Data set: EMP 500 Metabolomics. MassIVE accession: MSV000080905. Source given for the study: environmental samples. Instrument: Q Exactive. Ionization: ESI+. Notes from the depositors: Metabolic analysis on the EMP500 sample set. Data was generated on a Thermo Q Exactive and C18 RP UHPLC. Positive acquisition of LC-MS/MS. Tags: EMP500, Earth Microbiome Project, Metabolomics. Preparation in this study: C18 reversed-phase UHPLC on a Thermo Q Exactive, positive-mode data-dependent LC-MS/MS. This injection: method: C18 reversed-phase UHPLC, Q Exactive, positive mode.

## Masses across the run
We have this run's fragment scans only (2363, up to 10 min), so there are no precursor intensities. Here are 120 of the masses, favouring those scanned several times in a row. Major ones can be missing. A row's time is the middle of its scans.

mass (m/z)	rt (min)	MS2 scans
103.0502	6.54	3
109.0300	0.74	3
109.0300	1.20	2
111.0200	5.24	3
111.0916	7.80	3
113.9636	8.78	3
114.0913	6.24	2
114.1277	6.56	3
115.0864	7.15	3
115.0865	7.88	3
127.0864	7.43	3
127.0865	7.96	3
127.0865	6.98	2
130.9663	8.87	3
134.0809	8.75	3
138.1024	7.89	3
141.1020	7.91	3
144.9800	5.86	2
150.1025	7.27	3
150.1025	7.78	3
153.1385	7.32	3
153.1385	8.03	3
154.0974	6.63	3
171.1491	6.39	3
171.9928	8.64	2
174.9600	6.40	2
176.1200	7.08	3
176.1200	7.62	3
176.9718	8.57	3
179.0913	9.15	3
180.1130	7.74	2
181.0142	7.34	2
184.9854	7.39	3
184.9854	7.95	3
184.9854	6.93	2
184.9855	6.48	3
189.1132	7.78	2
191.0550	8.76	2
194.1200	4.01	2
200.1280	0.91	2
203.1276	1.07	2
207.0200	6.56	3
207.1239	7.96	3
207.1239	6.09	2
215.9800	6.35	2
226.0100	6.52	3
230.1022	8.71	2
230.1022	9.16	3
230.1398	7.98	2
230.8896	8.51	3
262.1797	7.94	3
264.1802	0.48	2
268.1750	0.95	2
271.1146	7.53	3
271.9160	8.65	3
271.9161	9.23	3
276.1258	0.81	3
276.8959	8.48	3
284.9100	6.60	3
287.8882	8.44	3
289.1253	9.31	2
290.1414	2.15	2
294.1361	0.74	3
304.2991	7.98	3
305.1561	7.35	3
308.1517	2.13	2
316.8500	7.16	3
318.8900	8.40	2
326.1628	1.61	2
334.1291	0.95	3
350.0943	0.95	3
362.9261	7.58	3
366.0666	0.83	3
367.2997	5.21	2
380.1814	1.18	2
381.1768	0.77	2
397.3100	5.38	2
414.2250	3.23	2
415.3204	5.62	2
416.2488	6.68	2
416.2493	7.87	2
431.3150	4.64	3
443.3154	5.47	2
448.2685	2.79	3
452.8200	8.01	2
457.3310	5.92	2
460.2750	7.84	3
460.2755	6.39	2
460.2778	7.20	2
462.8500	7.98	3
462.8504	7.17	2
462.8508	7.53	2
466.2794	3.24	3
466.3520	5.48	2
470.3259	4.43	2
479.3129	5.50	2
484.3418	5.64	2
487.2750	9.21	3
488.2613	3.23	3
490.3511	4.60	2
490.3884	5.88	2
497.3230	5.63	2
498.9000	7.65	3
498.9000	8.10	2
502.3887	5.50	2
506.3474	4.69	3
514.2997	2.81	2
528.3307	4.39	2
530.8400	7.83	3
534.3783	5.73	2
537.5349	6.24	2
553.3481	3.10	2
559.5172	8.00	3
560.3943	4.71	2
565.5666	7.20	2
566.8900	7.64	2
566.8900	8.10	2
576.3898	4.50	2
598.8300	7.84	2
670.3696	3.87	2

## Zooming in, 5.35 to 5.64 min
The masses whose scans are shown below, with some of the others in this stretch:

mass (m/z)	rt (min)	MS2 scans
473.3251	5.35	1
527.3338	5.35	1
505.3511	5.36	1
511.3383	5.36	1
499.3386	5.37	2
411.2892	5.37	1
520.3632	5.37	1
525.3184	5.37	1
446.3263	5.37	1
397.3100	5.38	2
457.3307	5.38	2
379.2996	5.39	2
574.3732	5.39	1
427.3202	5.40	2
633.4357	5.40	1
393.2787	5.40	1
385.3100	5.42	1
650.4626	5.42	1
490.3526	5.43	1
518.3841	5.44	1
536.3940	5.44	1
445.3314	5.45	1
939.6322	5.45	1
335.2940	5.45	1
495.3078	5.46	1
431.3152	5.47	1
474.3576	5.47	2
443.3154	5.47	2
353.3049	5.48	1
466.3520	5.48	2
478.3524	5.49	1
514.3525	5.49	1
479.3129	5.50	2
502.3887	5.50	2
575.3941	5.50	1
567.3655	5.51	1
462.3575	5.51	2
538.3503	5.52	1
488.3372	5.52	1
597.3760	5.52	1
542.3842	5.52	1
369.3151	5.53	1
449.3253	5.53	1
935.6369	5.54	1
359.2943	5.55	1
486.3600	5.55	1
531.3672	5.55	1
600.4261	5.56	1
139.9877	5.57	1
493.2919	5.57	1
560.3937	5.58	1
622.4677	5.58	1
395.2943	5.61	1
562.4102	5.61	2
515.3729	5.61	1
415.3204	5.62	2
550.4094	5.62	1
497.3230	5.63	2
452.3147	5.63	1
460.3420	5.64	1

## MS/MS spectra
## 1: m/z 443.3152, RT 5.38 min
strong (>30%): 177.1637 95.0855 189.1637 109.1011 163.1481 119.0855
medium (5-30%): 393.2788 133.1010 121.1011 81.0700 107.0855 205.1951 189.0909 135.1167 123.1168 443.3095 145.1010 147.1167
Composition C28H43O4+; not identified further.
Assigned peaks: 81.0700 = C6H9+ | 95.0855 = C7H11+ | 107.0855 = C8H11+ | 109.1011 = C8H13+ | 119.0855 = C9H11+ | 121.1011 = C9H13+ | 123.1168 = C9H15+ | 133.1010 = C10H13+ | 135.1167 = C10H15+ | 145.1010 = C11H13+ | 147.1167 = C11H15+ | 163.1481 = C12H19+ | 177.1637 = C13H21+ | 189.0909 = C12H13O2+ | 189.1637 = C14H21+ | 205.1951 = C15H25+ | 393.2788 = C27H37O2+

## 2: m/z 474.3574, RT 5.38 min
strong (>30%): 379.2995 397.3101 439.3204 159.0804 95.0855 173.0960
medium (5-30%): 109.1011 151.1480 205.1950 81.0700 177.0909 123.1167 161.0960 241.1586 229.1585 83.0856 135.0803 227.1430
Composition C29H48NO4+; not identified further.
Assigned peaks: 81.0700 = C6H9+ | 83.0856 = C6H11+ | 95.0855 = C7H11+ | 109.1011 = C8H13+ | 123.1167 = C9H15+ | 135.0803 = C9H11O+ | 151.1480 = C11H19+ | 159.0804 = C11H11O+ | 161.0960 = C11H13O+ | 173.0960 = C12H13O+ | 177.0909 = C11H13O2+ | 205.1950 = C15H25+ | 227.1430 = C16H19O+ | 229.1585 = C16H21O+ | 241.1586 = C17H21O+ | 379.2995 = C27H39O+ | 397.3101 = C27H41O2+ loss of C2H7NO2 | 439.3204 = C29H43O3+ loss of H2O + NH3

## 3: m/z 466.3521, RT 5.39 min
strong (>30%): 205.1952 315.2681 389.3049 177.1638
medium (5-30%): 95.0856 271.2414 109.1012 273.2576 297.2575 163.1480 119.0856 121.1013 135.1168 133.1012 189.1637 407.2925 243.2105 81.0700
Composition C27H48NO5+; not identified further. Likely class: Prenol lipids.
Assigned peaks: 81.0700 = C6H9+ | 95.0856 = C7H11+ | 109.1012 = C8H13+ | 119.0856 = C9H11+ | 121.1013 = C9H13+ | 133.1012 = C10H13+ | 135.1168 = C10H15+ | 163.1480 = C12H19+ | 177.1638 = C13H21+ | 189.1637 = C14H21+ | 205.1952 = C15H25+ | 243.2105 = C18H27+ | 271.2414 = C20H31+ loss of C7H17NO5 | 273.2576 = C20H33+ loss of C7H15NO5 | 315.2681 = C22H35O+ loss of C5H13NO4 | 389.3049 = C25H41O3+ loss of C2H7NO2

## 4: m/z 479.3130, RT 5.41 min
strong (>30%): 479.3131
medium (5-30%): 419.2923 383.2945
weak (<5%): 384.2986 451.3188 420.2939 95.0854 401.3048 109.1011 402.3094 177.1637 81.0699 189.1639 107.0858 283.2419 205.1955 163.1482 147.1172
Likely formula C29H44O4 ([M+Na]+, ion C29H44NaO4+).
Assigned peaks: 81.0699 = C6H9+ | 95.0854 = C7H11+ | 107.0858 = C8H11+ | 109.1011 = C8H13+ | 147.1172 = C11H15+ | 163.1482 = C12H19+ | 177.1637 = C13H21+ | 189.1639 = C14H21+ | 205.1955 = C15H25+ | 283.2419 = C21H31+ loss of C8H13NaO4 | 383.2945 = C26H39O2+ loss of C3H5NaO2 | 384.2986 = C24H41NaO2+• | 401.3048 = C26H41O3+ loss of C3H3NaO | 419.2923 = C27H40NaO2+ loss of C2H4O2 | 451.3188 = C28H44NaO3+ loss of CO | 479.3131 = precursor

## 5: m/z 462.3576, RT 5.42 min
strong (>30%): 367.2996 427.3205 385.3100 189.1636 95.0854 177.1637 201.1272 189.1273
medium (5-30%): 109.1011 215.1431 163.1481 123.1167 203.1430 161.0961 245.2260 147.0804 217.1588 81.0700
Likely formula C28H44O4 ([M+NH4]+, ion C28H48NO4+).
Assigned peaks: 81.0700 = C6H9+ | 95.0854 = C7H11+ | 109.1011 = C8H13+ | 123.1167 = C9H15+ | 147.0804 = C10H11O+ | 161.0961 = C11H13O+ | 163.1481 = C12H19+ | 177.1637 = C13H21+ | 189.1273 = C13H17O+ | 189.1636 = C14H21+ | 201.1272 = C14H17O+ | 203.1430 = C14H19O+ | 215.1431 = C15H19O+ | 217.1588 = C15H21O+ | 245.2260 = C18H29+ | 367.2996 = C26H39O+ | 385.3100 = C26H41O2+ loss of C2H7NO2 | 427.3205 = C28H43O3+ loss of H2O + NH3

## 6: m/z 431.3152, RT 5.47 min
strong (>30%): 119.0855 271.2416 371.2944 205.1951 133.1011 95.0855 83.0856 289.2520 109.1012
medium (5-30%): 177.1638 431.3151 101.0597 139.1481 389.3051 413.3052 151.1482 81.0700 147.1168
Composition C27H43O4+; not identified further. Likely class: Prenol lipids.
Assigned peaks: 81.0700 = C6H9+ | 83.0856 = C6H11+ | 95.0855 = C7H11+ | 101.0597 = C5H9O2+ | 109.1012 = C8H13+ | 119.0855 = C9H11+ | 133.1011 = C10H13+ | 139.1481 = C10H19+ | 147.1168 = C11H15+ | 151.1482 = C11H19+ | 177.1638 = C13H21+ | 205.1951 = C15H25+ | 271.2416 = C20H31+ loss of C7H12O4 | 289.2520 = C20H33O+ loss of C7H10O3 | 371.2944 = C25H39O2+ loss of C2H4O2 | 389.3051 = C25H41O3+ loss of C2H2O | 413.3052 = C27H41O3+ loss of H2O | 431.3151 = precursor

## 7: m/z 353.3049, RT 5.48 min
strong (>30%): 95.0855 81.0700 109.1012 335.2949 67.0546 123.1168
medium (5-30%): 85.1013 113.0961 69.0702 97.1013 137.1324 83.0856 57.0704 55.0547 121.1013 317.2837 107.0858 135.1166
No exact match. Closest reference: FA 18:2;O ([M+H]+ 297.2424), shifted by +56.0626 (+C4H8). Ion C22H41O3+, neutral C22H40O3. Suggests C4H8 more (longer chain). The formula is firmer than the structure.
Assigned peaks: 55.0547 = C4H7+ | 57.0704 = C4H9+ | 67.0546 = C5H7+ | 69.0702 = C5H9+ | 81.0700 = C6H9+ | 83.0856 = C6H11+ | 85.1013 = C6H13+ | 95.0855 = C7H11+ | 97.1013 = C7H13+ | 107.0858 = C8H11+ | 109.1012 = C8H13+ | 121.1013 = C9H13+ | 123.1168 = C9H15+ | 135.1166 = C10H15+ | 137.1324 = C10H17+ | 317.2837 = C22H37O+ loss of 2 H2O | 335.2949 = C22H39O2+ loss of H2O

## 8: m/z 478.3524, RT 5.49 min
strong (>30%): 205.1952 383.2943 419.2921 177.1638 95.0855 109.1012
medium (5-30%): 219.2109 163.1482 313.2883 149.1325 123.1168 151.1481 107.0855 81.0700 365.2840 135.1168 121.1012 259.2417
Likely formula C28H44O5 ([M+NH4]+, ion C28H48NO5+).
Assigned peaks: 81.0700 = C6H9+ | 95.0855 = C7H11+ | 107.0855 = C8H11+ | 109.1012 = C8H13+ | 121.1012 = C9H13+ | 123.1168 = C9H15+ | 135.1168 = C10H15+ | 149.1325 = C11H17+ | 151.1481 = C11H19+ | 163.1482 = C12H19+ | 177.1638 = C13H21+ | 205.1952 = C15H25+ | 219.2109 = C16H27+ | 259.2417 = C19H31+ | 313.2883 = C23H37+ loss of C5H11NO5 | 365.2840 = C26H37O+ | 383.2943 = C26H39O2+

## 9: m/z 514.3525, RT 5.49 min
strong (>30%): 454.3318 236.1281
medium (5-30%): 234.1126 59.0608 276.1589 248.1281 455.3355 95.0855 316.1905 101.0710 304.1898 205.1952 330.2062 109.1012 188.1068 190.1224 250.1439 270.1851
Likely formula C31H47NO5 ([M+H]+, ion C31H48NO5+).
Assigned peaks: 95.0855 = C7H11+ | 109.1012 = C8H13+ | 188.1068 = C12H14NO+ | 190.1224 = C12H16NO+ | 205.1952 = C15H25+ | 234.1126 = C13H16NO3+ | 236.1281 = C13H18NO3+ | 248.1281 = C14H18NO3+ | 250.1439 = C14H20NO3+ | 270.1851 = C18H24NO+ | 276.1589 = C16H22NO3+ | 304.1898 = C18H26NO3+ | 316.1905 = C19H26NO3+ loss of C12H22O2 | 330.2062 = C20H28NO3+ loss of C11H20O2 | 454.3318 = C29H44NO3+ loss of C2H4O2

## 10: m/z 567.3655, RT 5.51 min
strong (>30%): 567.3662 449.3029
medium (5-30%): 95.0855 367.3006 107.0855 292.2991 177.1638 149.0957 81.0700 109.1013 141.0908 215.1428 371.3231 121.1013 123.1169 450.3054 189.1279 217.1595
Likely formula C33H52O6 ([M+Na]+, ion C33H52NaO6+).
Assigned peaks: 81.0700 = C6H9+ | 95.0855 = C7H11+ | 107.0855 = C8H11+ | 109.1013 = C8H13+ | 121.1013 = C9H13+ | 123.1169 = C9H15+ | 141.0908 = C8H13O2+ | 149.0957 = C10H13O+ | 177.1638 = C13H21+ | 189.1279 = C13H17O+ | 215.1428 = C15H19O+ | 217.1595 = C15H21O+ | 367.3006 = C26H39O+ | 567.3662 = precursor

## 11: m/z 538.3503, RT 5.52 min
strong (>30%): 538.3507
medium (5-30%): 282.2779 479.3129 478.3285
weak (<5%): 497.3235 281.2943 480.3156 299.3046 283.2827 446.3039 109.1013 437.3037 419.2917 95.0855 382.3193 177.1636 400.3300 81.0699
Composition C31H49NNaO5+; not identified further. Another ion of the same compound would help confirm this.
Assigned peaks: 81.0699 = C6H9+ | 95.0855 = C7H11+ | 109.1013 = C8H13+ | 177.1636 = C13H21+ | 282.2779 = C18H36NO+ | 419.2917 = C27H40NaO2+ loss of C4H9NO3 | 478.3285 = C29H45NNaO3+ loss of C2H4O2 | 479.3129 = C29H44NaO4+ loss of C2H5NO | 497.3235 = C29H46NaO5+ loss of C2H3N | 538.3507 = precursor

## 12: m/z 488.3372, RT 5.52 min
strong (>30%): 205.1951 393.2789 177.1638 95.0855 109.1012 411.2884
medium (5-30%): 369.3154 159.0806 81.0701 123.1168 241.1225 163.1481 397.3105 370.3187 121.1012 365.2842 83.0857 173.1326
Best ion formula, uncertain: C29H46NO5+.
Assigned peaks: 81.0701 = C6H9+ | 83.0857 = C6H11+ | 95.0855 = C7H11+ | 109.1012 = C8H13+ | 121.1012 = C9H13+ | 123.1168 = C9H15+ | 159.0806 = C11H11O+ | 163.1481 = C12H19+ | 173.1326 = C13H17+ | 177.1638 = C13H21+ | 205.1951 = C15H25+ | 241.1225 = C16H17O2+ | 365.2842 = C26H37O+ loss of C3H9NO4 | 369.3154 = C26H41O+ loss of C3H5NO4 | 393.2789 = C27H37O2+ | 397.3105 = C27H41O2+ loss of C2H5NO3 | 411.2884 = C27H39O3+ loss of C2H7NO2

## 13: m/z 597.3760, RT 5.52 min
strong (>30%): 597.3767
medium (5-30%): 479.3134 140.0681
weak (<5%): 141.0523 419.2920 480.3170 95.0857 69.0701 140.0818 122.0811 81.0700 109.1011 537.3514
Likely formula C34H54O7 ([M+Na]+, ion C34H54NaO7+).
Assigned peaks: 69.0701 = C5H9+ | 81.0700 = C6H9+ | 95.0857 = C7H11+ | 109.1011 = C8H13+ | 141.0523 = C5H10NaO3+ | 419.2920 = C27H40NaO2+ loss of C7H14O5 | 597.3767 = precursor
Chance of each structure for C34H54O7 [M+Na]+: CCC(O)CC(=O)OC1CC2C3(C)CCC4C(C)(CC)CCCC4(C)C3CC(OC(C)=O)C2(C)C(C=O)C1C(C)=O: 0.17 | CCOC1CC2C3(C)CCC4C(C)(CC)CCCC4(C)C3CC(OC(=O)CC(O)CC)C2(C)C2=C1C(C)(O)OC2=O: 0.06 | other: 0.77

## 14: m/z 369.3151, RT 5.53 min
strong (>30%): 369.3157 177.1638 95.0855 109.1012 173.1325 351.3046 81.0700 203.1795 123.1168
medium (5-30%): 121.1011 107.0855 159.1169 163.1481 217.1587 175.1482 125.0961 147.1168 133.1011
Composition C26H41O+; not identified further.
Assigned peaks: 81.0700 = C6H9+ | 95.0855 = C7H11+ | 107.0855 = C8H11+ | 109.1012 = C8H13+ | 121.1011 = C9H13+ | 123.1168 = C9H15+ | 125.0961 = C8H13O+ | 133.1011 = C10H13+ | 147.1168 = C11H15+ | 159.1169 = C12H15+ | 163.1481 = C12H19+ | 173.1325 = C13H17+ loss of C13H24O | 175.1482 = C13H19+ loss of C13H22O | 177.1638 = C13H21+ loss of C13H20O | 203.1795 = C15H23+ loss of C11H18O | 217.1587 = C15H21O+ loss of C11H20 | 351.3046 = C26H39+ loss of H2O | 369.3157 = precursor

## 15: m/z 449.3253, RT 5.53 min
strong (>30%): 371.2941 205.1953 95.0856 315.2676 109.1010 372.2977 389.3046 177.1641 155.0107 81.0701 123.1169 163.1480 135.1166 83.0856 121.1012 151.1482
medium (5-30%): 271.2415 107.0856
Composition C27H45O5+; not identified further.
Assigned peaks: 81.0701 = C6H9+ | 83.0856 = C6H11+ | 95.0856 = C7H11+ | 107.0856 = C8H11+ | 109.1010 = C8H13+ | 121.1012 = C9H13+ | 123.1169 = C9H15+ | 135.1166 = C10H15+ | 151.1482 = C11H19+ | 163.1480 = C12H19+ | 177.1641 = C13H21+ | 205.1953 = C15H25+ | 271.2415 = C20H31+ loss of C7H14O5 | 315.2676 = C22H35O+ loss of C5H10O4 | 371.2941 = C25H39O2+ loss of C2H6O3 | 389.3046 = C25H41O3+ loss of C2H4O2

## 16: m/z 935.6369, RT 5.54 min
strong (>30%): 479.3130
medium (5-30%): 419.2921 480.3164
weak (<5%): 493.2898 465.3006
Elutes with scan 4, and the two masses fit one molecule, C29H44O4, as [M+Na]+ there and [2M+Na]+ here. So this ion is probably C58H88NaO8+.
Assigned peaks: 419.2921 = C27H40NaO2+ | 479.3130 = C29H44NaO4+

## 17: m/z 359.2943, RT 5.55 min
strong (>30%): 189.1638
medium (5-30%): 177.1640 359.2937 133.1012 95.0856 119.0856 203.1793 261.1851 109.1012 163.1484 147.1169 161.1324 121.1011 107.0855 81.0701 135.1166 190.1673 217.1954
Composition C24H39O2+; not identified further. Likely class: Steroids and steroid derivatives.
Assigned peaks: 81.0701 = C6H9+ | 95.0856 = C7H11+ | 107.0855 = C8H11+ | 109.1012 = C8H13+ | 119.0856 = C9H11+ | 121.1011 = C9H13+ | 133.1012 = C10H13+ | 135.1166 = C10H15+ | 147.1169 = C11H15+ | 161.1324 = C12H17+ loss of C12H22O2 | 163.1484 = C12H19+ loss of C12H20O2 | 177.1640 = C13H21+ loss of C11H18O2 | 189.1638 = C14H21+ loss of C10H18O2 | 203.1793 = C15H23+ loss of C9H16O2 | 217.1954 = C16H25+ loss of C8H14O2 | 261.1851 = C17H25O2+ loss of C7H14 | 359.2937 = precursor

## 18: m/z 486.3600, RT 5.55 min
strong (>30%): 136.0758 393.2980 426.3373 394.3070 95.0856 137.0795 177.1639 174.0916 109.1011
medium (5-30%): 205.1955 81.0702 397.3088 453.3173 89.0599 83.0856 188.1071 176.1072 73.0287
Fragments with one fitting formula: 136.0758 C8H10NO+, 109.1011 C8H13+, 95.0856 C7H11+, 89.0599 C4H9O2+, 83.0856 C6H11+, 81.0702 C6H9+, 73.0287 C3H5O2+. Commonly read as 136.0758 (tyrosine immonium), 89.0599 (polyethylene glycol unit), though other structures fit.

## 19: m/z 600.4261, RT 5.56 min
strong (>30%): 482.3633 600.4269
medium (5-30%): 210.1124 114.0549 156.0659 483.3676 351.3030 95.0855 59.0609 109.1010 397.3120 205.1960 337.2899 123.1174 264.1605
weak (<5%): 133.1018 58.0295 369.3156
Composition C36H58NO6+; not identified further.
Assigned peaks: 58.0295 = C2H4NO+ | 95.0855 = C7H11+ | 109.1010 = C8H13+ | 114.0549 = C5H8NO2+ | 123.1174 = C9H15+ | 133.1018 = C10H13+ | 156.0659 = C7H10NO3+ | 205.1960 = C15H25+ | 210.1124 = C11H16NO3+ | 264.1605 = C15H22NO3+ | 337.2899 = C25H37+ | 351.3030 = C26H39+ | 369.3156 = C26H41O+ | 397.3120 = C27H41O2+ | 482.3633 = C31H48NO3+ loss of C5H10O3 | 600.4269 = precursor

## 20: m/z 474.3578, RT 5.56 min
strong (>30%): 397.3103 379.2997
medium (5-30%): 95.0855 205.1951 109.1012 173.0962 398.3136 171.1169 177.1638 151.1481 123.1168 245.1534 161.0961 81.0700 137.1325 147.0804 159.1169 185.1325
Elutes with scan 4, and together they fit one molecule, C29H44O4, as [M+Na]+ there and [M+NH4]+ here. The ion is then C29H48NO4+.
Assigned peaks: 81.0700 = C6H9+ | 95.0855 = C7H11+ | 109.1012 = C8H13+ | 123.1168 = C9H15+ | 137.1325 = C10H17+ | 147.0804 = C10H11O+ | 151.1481 = C11H19+ | 159.1169 = C12H15+ | 161.0961 = C11H13O+ | 171.1169 = C13H15+ | 173.0962 = C12H13O+ | 177.1638 = C13H21+ | 185.1325 = C14H17+ | 205.1951 = C15H25+ | 245.1534 = C16H21O2+ | 379.2997 = C27H39O+ | 397.3103 = C27H41O2+ loss of C2H7NO2
Chance of each structure for C29H44O4 [M+NH4]+: CCC1(C)CCCC2(C)C1CCC1(C)C2CC(OC(C)=O)C23CC(O)C2C(C(C)=O)=CCC13: 0.11 | other: 0.89

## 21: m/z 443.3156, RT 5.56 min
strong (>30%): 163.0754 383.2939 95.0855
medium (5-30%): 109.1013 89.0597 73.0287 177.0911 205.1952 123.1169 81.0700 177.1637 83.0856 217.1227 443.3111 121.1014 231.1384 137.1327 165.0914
Elutes with scan 8, and the two masses fit one molecule, C28H44O5, as [M+NH4]+ there and [M+H-H2O]+ here. That would make the ion C28H43O4+.
Assigned peaks: 73.0287 = C3H5O2+ | 81.0700 = C6H9+ | 83.0856 = C6H11+ | 95.0855 = C7H11+ | 109.1013 = C8H13+ | 121.1014 = C9H13+ | 123.1169 = C9H15+ | 137.1327 = C10H17+ | 163.0754 = C10H11O2+ | 165.0914 = C10H13O2+ | 177.0911 = C11H13O2+ | 177.1637 = C13H21+ | 205.1952 = C15H25+ | 217.1227 = C14H17O2+ | 231.1384 = C15H19O2+ | 383.2939 = C26H39O2+ loss of C2H4O2 | 443.3111 = precursor

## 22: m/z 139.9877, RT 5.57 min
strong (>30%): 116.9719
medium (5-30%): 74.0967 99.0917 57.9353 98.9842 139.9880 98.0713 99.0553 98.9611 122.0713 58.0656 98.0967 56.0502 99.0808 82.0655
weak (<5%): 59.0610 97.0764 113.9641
Reads as nickel adduct ion (NiC4H6N2+).

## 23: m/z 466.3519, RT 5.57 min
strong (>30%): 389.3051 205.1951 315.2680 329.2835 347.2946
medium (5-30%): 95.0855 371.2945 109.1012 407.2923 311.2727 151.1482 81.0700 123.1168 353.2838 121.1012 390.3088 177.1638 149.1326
Likely formula C27H44O5 ([M+NH4]+, ion C27H48NO5+). Likely class: Prenol lipids.
Assigned peaks: 81.0700 = C6H9+ | 95.0855 = C7H11+ | 109.1012 = C8H13+ | 121.1012 = C9H13+ | 123.1168 = C9H15+ | 149.1326 = C11H17+ | 151.1482 = C11H19+ | 177.1638 = C13H21+ | 205.1951 = C15H25+ | 315.2680 = C22H35O+ loss of C5H13NO4 | 329.2835 = C23H37O+ loss of C4H11NO4 | 347.2946 = C23H39O2+ loss of C4H9NO3 | 353.2838 = C25H37O+ | 371.2945 = C25H39O2+ | 389.3051 = C25H41O3+ loss of C2H7NO2

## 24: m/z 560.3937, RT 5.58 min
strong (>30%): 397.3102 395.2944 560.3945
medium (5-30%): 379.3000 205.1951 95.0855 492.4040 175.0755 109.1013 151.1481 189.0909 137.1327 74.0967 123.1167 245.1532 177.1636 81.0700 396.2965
Composition C33H54NO6+; not identified further.
Assigned peaks: 81.0700 = C6H9+ | 95.0855 = C7H11+ | 109.1013 = C8H13+ | 123.1167 = C9H15+ | 137.1327 = C10H17+ | 151.1481 = C11H19+ | 175.0755 = C11H11O2+ | 177.1636 = C13H21+ | 189.0909 = C12H13O2+ | 205.1951 = C15H25+ | 245.1532 = C16H21O2+ | 379.3000 = C27H39O+ loss of C6H15NO5 | 395.2944 = C27H39O2+ loss of C6H15NO4 | 397.3102 = C27H41O2+ loss of C6H13NO4 | 560.3945 = precursor

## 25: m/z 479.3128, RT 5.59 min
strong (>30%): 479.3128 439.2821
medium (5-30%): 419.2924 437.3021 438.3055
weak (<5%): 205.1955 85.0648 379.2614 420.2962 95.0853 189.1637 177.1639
Best ion formula, uncertain: C29H44NaO4+.
Assigned peaks: 85.0648 = C5H9O+ | 205.1955 = C15H25+ | 419.2924 = C27H40NaO2+ loss of C2H4O2 | 437.3021 = C27H42NaO3+ loss of C2H2O | 479.3128 = precursor
Chance of each structure for C29H44O4 [M+Na]+: CC(=O)OC1CC2C(CCC3=CC(=O)CCC32C)C2CCC(C(C)CCC(=O)C(C)C)C12C: 0.12 | other: 0.88

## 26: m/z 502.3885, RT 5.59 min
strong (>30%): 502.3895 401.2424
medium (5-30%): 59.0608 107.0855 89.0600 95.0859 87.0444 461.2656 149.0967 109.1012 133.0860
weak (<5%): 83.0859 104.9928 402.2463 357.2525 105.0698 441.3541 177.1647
Composition C31H52NO4+; not identified further. This scan alone may not settle the call.

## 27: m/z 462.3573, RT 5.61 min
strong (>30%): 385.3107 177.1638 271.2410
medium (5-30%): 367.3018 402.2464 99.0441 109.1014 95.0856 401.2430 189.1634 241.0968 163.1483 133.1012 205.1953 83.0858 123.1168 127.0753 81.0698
Likely formula C28H44O4 ([M+NH4]+, ion C28H48NO4+).
Assigned peaks: 81.0698 = C6H9+ | 83.0858 = C6H11+ | 95.0856 = C7H11+ | 99.0441 = C5H7O2+ | 109.1014 = C8H13+ | 123.1168 = C9H15+ | 127.0753 = C7H11O2+ | 133.1012 = C10H13+ | 163.1483 = C12H19+ | 177.1638 = C13H21+ | 189.1634 = C14H21+ | 205.1953 = C15H25+ | 271.2410 = C20H31+ loss of C8H17NO4 | 385.3107 = C26H41O2+ loss of C2H7NO2

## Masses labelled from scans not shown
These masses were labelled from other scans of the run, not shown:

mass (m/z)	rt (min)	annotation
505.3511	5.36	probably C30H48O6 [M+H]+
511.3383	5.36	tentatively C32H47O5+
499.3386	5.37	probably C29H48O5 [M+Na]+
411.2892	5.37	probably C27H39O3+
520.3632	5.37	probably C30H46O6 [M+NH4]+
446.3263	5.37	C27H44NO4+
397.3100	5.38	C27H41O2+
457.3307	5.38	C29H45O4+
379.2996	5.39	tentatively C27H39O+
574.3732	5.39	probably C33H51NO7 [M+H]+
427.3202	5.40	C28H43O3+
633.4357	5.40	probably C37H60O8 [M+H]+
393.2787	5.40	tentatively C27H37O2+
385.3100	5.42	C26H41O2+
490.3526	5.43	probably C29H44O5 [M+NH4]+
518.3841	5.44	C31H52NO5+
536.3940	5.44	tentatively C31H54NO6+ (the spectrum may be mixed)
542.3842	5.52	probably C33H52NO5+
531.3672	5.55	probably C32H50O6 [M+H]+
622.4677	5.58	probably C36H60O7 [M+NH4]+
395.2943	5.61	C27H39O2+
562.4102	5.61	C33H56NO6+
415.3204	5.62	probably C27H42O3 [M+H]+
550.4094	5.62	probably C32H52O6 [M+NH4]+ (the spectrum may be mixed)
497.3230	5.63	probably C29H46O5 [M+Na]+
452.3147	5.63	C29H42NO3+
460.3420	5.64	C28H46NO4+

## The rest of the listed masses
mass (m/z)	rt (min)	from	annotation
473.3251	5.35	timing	probably [M+H]+ of the molecule that gives 490.3526 (C29H44O5)
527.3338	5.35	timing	probably [M+Na]+ of the molecule that gives 505.3511 (C30H48O6)
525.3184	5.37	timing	probably [M+Na]+ of the molecule that gives 520.3632 (C30H46O6)
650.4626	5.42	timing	probably [M+NH4]+ of the molecule that gives 633.4357 (C37H60O8)
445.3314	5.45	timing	probably [M+H]+ of the molecule that gives 462.3575 (C28H44O4)
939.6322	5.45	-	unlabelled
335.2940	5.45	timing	probably [M+H-H2O]+ of the molecule that gives 353.3049 (C22H40O3)
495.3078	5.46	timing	probably [M+Na]+ of the molecule that gives 490.3526 (C29H44O5)
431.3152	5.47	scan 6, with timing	probably [M+H-H2O]+ of the molecule that gives 466.3520 (C27H44O5)
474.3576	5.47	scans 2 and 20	probably C29H44O4 [M+NH4]+
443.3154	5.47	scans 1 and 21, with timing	probably [M+H-H2O]+ of the molecule that gives 478.3524 (C28H44O5)
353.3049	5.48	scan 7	probably C22H40O3 [M+H]+
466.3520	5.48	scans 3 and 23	probably C27H44O5 [M+NH4]+
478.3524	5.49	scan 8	probably C28H44O5 [M+NH4]+
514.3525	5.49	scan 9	probably C31H47NO5 [M+H]+
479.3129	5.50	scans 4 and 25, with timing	probably [M+Na]+ of the molecule that gives 474.3576 (C29H44O4)
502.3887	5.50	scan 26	probably C31H52NO4+
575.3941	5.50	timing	probably [M+H]+ of the molecule that gives 597.3760 (C34H54O7)
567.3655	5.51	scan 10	probably C33H52O6 [M+Na]+
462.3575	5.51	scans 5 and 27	probably C28H44O4 [M+NH4]+
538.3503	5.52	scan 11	probably C31H49NNaO5+
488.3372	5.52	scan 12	tentatively C29H46NO5+
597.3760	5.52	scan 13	probably C34H54O7 [M+Na]+
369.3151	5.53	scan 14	C26H41O+
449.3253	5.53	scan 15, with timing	probably [M+H]+ of the molecule that gives 466.3520 (C27H44O5)
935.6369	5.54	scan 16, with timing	probably [2M+Na]+ of the molecule that gives 474.3576 (C29H44O4)
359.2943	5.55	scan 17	C24H39O2+
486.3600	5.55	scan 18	unlabelled
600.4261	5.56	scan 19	C36H58NO6+
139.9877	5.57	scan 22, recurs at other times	probably a nickel adduct ion (perhaps background, or a peak's tail)
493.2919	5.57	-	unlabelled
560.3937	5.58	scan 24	C33H54NO6+
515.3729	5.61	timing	probably [M+H-H2O]+ of the molecule that gives 550.4094 (C32H52O6)

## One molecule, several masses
- At 5.36 min, 2 masses probably come from one molecule, C30H48O6: 505.3511 [M+H]+ and 527.3338 [M+Na]+.
- At 5.37 min, 2 masses probably come from one molecule, C30H46O6: 520.3632 [M+NH4]+ and 525.3184 [M+Na]+.
- At 5.40 min, 2 masses probably come from one molecule, C37H60O8: 633.4357 [M+H]+ and 650.4626 [M+NH4]+.
- At 5.43 min, 3 masses probably come from one molecule, C29H44O5: 490.3526 [M+NH4]+, 473.3251 [M+H]+ and 495.3078 [M+Na]+.
- At 5.47 min, 3 masses probably come from one molecule, C29H44O4: 474.3576 [M+NH4]+, 479.3129 [M+Na]+ and 935.6369 [2M+Na]+.
- At 5.48 min, 2 masses probably come from one molecule, C22H40O3: 353.3049 [M+H]+ and 335.2940 [M+H-H2O]+.
- At 5.48 min, 3 masses probably come from one molecule, C27H44O5: 466.3520 [M+NH4]+, 449.3253 [M+H]+ and 431.3152 [M+H-H2O]+.
- At 5.49 min, 2 masses probably come from one molecule, C28H44O5: 478.3524 [M+NH4]+ and 443.3154 [M+H-H2O]+.
- At 5.51 min, 2 masses probably come from one molecule, C28H44O4: 462.3575 [M+NH4]+ and 445.3314 [M+H]+.
- At 5.52 min, 2 masses probably come from one molecule, C34H54O7: 597.3760 [M+Na]+ and 575.3941 [M+H]+.
- At 5.62 min, 2 masses probably come from one molecule, C32H52O6: 550.4094 [M+NH4]+ and 515.3729 [M+H-H2O]+.